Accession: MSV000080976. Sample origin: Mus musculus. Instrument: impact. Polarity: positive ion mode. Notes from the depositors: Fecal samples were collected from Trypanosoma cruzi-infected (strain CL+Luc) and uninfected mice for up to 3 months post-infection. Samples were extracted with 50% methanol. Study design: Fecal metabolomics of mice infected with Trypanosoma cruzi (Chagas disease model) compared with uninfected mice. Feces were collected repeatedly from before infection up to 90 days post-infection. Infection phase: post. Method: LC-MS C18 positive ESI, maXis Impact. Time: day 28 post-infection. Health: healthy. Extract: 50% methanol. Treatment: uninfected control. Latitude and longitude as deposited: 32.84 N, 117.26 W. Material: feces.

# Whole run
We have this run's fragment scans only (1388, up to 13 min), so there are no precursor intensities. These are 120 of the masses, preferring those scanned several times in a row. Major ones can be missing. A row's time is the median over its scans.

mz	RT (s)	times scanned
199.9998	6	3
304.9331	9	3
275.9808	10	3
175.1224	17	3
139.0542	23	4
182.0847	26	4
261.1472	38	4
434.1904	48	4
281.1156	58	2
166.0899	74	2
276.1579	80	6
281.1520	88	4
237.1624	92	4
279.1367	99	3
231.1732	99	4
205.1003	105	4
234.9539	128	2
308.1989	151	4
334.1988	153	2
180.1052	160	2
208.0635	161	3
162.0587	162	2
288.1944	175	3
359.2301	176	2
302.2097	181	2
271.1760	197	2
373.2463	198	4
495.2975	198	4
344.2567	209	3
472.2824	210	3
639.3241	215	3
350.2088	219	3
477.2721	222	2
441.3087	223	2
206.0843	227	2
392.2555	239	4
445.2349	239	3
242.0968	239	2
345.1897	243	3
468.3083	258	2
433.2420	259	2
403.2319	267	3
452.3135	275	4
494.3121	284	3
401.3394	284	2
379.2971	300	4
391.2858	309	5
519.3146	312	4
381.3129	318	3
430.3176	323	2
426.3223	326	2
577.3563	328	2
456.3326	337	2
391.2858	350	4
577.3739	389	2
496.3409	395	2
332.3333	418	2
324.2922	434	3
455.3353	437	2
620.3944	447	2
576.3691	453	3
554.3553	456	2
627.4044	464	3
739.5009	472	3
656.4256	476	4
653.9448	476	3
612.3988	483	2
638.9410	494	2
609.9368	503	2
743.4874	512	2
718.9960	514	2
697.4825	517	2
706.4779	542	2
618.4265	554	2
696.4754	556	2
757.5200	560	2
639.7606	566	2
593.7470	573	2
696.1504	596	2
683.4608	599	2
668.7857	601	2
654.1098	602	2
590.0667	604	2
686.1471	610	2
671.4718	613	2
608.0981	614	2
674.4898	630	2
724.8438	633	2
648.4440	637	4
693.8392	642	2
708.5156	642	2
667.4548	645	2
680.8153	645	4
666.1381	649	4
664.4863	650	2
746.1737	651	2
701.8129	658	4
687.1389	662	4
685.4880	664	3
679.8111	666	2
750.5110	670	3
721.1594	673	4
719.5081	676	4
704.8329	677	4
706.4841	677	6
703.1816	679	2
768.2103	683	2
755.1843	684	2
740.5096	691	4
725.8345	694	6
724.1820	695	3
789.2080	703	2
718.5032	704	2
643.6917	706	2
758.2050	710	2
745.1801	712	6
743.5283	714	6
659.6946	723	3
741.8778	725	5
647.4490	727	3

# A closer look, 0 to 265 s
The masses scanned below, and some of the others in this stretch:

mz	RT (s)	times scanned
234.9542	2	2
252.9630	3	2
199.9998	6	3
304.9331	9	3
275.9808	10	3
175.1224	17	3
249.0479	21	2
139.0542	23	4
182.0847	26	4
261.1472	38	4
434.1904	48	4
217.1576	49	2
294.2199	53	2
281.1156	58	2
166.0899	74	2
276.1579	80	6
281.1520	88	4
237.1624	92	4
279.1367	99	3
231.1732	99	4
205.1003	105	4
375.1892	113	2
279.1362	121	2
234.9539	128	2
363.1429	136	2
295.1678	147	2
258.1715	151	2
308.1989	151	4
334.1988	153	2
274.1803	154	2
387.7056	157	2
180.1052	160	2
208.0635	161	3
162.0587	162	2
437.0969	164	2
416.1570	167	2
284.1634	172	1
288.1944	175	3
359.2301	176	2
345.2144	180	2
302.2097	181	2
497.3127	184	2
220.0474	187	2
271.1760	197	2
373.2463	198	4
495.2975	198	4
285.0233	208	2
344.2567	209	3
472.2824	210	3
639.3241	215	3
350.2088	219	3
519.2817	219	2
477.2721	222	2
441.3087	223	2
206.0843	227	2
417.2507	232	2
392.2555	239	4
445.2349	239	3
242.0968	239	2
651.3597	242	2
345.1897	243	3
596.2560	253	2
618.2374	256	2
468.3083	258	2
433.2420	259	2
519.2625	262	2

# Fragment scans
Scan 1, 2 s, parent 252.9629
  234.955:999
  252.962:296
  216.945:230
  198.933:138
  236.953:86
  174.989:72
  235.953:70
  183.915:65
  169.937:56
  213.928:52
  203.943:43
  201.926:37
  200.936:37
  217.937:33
Reads as inorganic or metal-containing ion. Estimated probability 0.80.

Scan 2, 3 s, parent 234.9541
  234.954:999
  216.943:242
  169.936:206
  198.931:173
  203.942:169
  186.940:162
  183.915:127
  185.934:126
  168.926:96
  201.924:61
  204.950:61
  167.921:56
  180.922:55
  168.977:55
Reads as inorganic or metal-containing ion. Estimated probability 0.80.

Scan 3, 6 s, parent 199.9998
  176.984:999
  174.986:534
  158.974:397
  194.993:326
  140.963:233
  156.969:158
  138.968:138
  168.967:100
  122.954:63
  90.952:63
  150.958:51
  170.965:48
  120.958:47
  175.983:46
Reads as inorganic or metal-containing ion. Estimated probability 0.80.

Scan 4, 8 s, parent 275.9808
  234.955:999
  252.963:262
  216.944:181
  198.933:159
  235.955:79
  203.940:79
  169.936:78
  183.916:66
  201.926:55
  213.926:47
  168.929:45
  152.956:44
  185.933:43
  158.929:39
Reads as inorganic or metal-containing ion. Estimated probability 0.80.

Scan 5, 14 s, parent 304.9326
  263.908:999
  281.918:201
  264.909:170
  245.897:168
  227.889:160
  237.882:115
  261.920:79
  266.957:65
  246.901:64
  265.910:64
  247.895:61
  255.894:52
Reads as inorganic or metal-containing ion. Estimated probability 0.80.

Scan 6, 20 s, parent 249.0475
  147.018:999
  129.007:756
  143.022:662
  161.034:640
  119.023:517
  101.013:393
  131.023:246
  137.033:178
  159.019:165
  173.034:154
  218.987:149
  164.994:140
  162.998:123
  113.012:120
Probably not a sample metabolite as such: calcium adduct ion, CaC11H14N2Cl+. Estimated probability 0.58.

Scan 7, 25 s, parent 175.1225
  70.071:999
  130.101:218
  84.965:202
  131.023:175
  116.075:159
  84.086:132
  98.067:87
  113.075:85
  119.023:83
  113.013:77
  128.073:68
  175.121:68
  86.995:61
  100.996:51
Losses from the precursor: CH3NO to 130.101.

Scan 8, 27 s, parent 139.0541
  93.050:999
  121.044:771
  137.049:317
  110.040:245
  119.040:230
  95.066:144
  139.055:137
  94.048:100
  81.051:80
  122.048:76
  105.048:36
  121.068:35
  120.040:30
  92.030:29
Losses from the precursor: H2O to 121.044, CH2O2 to 93.050.

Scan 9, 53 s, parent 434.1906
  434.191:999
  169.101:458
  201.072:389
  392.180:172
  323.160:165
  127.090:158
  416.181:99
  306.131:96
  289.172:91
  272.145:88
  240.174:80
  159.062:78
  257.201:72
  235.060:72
Ion C17H32N5O4S2+, likely [M+H]+ of C17H31N5O4S2; structure open. Estimated probability 0.84. Likely class: Carboxylic acids and derivatives.
Peak formulas, by exact mass:
  272.145: C12H22N3O2S+ loss of C5H10N2O2S
  323.160: C12H27N4O2S2+ loss of C5H5NO2
  392.180: C15H30N5O3S2+ loss of C2H2O
  416.181: C17H30N5O3S2+ loss of H2O
  434.191: C17H32N5O4S2+ (precursor)

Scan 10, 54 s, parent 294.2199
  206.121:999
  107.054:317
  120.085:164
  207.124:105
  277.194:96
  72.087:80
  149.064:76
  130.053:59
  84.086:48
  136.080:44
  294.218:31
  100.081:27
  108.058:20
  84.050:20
Tentative composition C16H28N3O2+. A better scan would help confirm this. Much of the strong signal is not assigned to this ion.

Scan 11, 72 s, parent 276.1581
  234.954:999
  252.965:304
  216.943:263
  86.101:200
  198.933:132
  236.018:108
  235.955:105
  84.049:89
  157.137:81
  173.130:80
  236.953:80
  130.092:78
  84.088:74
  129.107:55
Tentative composition C11H22N3O5+. The call may need more than this one scan. Much of the strong signal is not assigned to this ion.

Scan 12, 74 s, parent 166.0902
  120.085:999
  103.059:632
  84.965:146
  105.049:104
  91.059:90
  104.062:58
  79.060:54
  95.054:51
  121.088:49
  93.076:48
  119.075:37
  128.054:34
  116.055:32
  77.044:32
Losses from the precursor: CH2O2 to 120.085. Ranked ion formulas (unconfirmed): C6H16NO2S+ 0.63. If right, neutral C6H15NO2S, [M+H]+. Under C6H16NO2S+: fragments: 120.085 C5H14NS+, 103.059 C5H11S+, 91.059 C4H11S+.

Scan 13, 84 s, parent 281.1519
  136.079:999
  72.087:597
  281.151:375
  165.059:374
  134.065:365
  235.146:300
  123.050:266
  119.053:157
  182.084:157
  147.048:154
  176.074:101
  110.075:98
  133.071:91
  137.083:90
Ion C14H21N2O4+, likely [M+H]+ of C14H20N2O4; structure open. Much of the strong signal is not assigned to this ion.

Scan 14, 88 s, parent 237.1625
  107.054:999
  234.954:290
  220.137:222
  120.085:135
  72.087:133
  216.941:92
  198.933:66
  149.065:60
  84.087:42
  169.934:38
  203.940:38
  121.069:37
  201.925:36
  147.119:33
Losses from the precursor: NH3 to 220.137. Ranked ion formulas (unconfirmed): C10H25N2O2S+ 0.36.

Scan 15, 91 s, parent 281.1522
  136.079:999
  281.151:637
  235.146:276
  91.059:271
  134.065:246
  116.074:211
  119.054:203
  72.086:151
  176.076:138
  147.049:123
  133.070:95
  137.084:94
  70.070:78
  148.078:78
Ion C14H21N2O4+, likely [M+H]+ of C14H20N2O4; structure open. Much of the strong signal is not assigned to this ion.

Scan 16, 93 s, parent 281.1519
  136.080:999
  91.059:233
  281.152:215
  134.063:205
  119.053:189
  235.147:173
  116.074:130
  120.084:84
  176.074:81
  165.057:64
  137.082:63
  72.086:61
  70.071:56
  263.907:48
Ion C14H21N2O4+, likely [M+H]+ of C14H20N2O4; structure open. Much of the strong signal is not assigned to this ion.

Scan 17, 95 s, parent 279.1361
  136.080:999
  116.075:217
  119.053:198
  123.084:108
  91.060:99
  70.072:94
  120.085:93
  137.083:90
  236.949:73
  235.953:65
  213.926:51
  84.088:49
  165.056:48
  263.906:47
Tentative composition C14H19N2O4+. A better scan would help confirm this. Much of the strong signal is not assigned to this ion.

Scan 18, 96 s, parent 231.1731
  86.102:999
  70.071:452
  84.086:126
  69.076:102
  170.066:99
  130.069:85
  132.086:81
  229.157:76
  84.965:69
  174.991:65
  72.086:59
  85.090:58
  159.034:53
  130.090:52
Tentative composition C11H23N2O3+. The call may need more than this one scan. Much of the strong signal is not assigned to this ion.

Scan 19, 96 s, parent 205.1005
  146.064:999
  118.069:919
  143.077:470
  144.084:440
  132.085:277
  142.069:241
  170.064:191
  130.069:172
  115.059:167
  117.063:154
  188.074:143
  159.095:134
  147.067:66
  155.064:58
Ion C11H13N2O2+, likely [M+H]+ of C11H12N2O2; structure open. Much of the strong signal is not assigned to this ion.

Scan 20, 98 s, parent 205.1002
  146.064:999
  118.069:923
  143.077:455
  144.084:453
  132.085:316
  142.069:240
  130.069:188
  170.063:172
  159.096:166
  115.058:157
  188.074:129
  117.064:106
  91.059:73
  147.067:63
Ion C11H13N2O2+, likely [M+H]+ of C11H12N2O2; structure open. Much of the strong signal is not assigned to this ion.

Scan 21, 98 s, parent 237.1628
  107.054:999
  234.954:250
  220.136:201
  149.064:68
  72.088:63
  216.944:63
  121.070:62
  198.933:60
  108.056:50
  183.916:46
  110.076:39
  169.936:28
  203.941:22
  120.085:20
Tentative composition C13H21N2O2+. The call may need more than this one scan. Much of the strong signal is not assigned to this ion.

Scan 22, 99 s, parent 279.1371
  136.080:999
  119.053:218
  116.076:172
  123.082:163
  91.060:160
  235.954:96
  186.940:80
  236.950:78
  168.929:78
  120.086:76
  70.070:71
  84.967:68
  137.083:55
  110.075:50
Tentative composition C14H19N2O4+. A better scan would help confirm this. Much of the strong signal is not assigned to this ion.

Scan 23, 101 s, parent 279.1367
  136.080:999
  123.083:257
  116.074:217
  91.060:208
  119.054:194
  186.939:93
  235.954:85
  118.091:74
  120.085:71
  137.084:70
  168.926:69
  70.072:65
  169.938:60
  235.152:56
Ion C14H19N2O4+, likely [M+H]+ of C14H18N2O4; structure open. Much of the strong signal is not assigned to this ion.

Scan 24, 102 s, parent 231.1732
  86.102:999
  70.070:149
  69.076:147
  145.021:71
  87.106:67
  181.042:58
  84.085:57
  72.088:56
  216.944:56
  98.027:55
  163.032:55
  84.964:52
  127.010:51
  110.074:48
Tentative composition C11H23N2O3+. A better scan would help confirm this. Much of the strong signal is not assigned to this ion.

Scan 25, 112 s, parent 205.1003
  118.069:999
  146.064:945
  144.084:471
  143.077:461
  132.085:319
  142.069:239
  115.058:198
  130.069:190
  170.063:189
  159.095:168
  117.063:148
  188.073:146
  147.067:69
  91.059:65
Ion C11H13N2O2+, likely [M+H]+ of C11H12N2O2; structure open. Much of the strong signal is not assigned to this ion.

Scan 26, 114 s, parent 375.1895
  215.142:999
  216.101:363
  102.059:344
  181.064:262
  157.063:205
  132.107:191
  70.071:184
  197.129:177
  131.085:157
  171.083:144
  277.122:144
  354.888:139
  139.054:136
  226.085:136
Ion C15H27N4O7+, likely [M+H]+ of C15H26N4O7; structure open. A better scan would help confirm this. Estimated probability 0.88.
Possible structures for C15H26N4O7 [M+H]+ (probability):
  0.11 Asn-Glu-Leu, CC(C)CC(NC(=O)C(CCC(=O)O)NC(=O)C(N)CC(N)=O)C(=O)O
  0.07 Asn-Glu-Ile, CCC(C)C(NC(=O)C(CCC(=O)O)NC(=O)C(N)CC(N)=O)C(=O)O
  0.82 other
Peak formulas, by exact mass:
  171.083: C12H11O+
  197.129: C10H17N2O2+ loss of C5H10N2O5
  277.122: C14H17N2O4+

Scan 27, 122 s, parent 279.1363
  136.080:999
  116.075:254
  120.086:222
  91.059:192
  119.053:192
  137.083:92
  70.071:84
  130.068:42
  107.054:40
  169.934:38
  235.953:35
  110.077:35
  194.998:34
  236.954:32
Tentative composition C14H19N2O4+. A better scan would help confirm this. Much of the strong signal is not assigned to this ion.

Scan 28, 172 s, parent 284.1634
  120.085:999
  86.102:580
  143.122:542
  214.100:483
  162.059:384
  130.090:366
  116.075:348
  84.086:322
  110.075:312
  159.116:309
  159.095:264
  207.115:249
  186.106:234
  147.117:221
No confident match or formula.

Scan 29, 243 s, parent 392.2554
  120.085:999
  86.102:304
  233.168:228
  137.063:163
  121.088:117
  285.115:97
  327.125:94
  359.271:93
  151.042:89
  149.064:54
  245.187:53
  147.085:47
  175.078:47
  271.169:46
The ion is C21H34N3O4+. Much of the strong signal is not assigned to this ion.

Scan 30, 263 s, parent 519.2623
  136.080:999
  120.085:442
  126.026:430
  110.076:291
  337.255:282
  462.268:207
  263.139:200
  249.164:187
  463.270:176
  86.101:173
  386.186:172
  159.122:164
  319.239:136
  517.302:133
Tentative composition C24H35N6O7+. The call may need more than this one scan. Much of the strong signal is not assigned to this ion.

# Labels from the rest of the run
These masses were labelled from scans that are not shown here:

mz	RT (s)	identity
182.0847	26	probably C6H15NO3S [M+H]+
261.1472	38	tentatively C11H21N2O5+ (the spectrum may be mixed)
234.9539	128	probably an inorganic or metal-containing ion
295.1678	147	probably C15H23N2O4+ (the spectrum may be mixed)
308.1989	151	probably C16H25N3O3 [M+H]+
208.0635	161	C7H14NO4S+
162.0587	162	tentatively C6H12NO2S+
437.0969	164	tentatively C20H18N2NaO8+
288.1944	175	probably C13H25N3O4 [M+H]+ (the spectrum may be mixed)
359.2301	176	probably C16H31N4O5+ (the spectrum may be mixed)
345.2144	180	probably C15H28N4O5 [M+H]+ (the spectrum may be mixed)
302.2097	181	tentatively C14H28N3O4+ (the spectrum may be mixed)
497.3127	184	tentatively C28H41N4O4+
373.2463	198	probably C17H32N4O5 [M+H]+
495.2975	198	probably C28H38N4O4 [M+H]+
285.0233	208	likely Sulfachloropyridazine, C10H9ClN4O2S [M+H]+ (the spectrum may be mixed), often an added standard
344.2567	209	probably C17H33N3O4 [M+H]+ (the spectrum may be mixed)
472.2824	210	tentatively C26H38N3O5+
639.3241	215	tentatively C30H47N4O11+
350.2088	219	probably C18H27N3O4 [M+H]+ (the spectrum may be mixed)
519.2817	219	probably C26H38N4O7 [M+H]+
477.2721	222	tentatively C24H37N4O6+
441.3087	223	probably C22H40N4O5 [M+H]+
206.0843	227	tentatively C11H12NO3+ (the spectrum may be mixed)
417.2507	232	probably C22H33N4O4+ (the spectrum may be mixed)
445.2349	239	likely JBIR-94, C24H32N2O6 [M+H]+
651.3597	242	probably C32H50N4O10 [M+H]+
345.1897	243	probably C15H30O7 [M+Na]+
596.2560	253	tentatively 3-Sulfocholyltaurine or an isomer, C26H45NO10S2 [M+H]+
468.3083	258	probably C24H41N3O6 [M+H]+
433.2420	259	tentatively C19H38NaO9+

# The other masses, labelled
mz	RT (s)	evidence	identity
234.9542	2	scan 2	probably an inorganic or metal-containing ion
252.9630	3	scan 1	probably an inorganic or metal-containing ion
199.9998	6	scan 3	probably an inorganic or metal-containing ion
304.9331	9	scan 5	probably an inorganic or metal-containing ion
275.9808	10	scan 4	probably an inorganic or metal-containing ion
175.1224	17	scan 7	unknown
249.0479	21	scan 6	probably a calcium adduct ion
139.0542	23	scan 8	unknown
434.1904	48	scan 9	probably C17H31N5O4S2 [M+H]+
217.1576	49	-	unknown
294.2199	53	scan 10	tentatively C16H28N3O2+ (the spectrum may be mixed)
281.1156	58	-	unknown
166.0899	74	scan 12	unknown
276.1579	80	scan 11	tentatively C11H22N3O5+ (the spectrum may be mixed)
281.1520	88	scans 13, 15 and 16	probably C14H20N2O4 [M+H]+ (the spectrum may be mixed)
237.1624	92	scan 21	tentatively C13H21N2O2+ (the spectrum may be mixed)
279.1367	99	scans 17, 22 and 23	probably C14H18N2O4 [M+H]+ (the spectrum may be mixed)
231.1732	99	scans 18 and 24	tentatively C11H23N2O3+ (the spectrum may be mixed)
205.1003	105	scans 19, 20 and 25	probably C11H12N2O2 [M+H]+ (the spectrum may be mixed)
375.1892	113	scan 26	probably C15H26N4O7 [M+H]+
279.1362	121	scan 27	tentatively C14H19N2O4+ (the spectrum may be mixed)
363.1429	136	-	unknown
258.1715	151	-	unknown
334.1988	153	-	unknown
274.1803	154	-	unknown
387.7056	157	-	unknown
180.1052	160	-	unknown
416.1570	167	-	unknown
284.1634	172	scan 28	unknown
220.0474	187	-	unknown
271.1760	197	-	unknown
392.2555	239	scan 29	probably C21H34N3O4+ (the spectrum may be mixed)
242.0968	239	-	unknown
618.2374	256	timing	probably [M+Na]+ of the molecule that gives 596.2560 (tentatively 3-Sulfocholyltaurine or an isomer)
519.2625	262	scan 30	tentatively C24H35N6O7+ (the spectrum may be mixed)

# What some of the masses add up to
- At 253 s, 2 masses probably come from one molecule, tentatively 3-Sulfocholyltaurine or an isomer (C26H45NO10S2): 596.2560 [M+H]+ and 618.2374 [M+Na]+.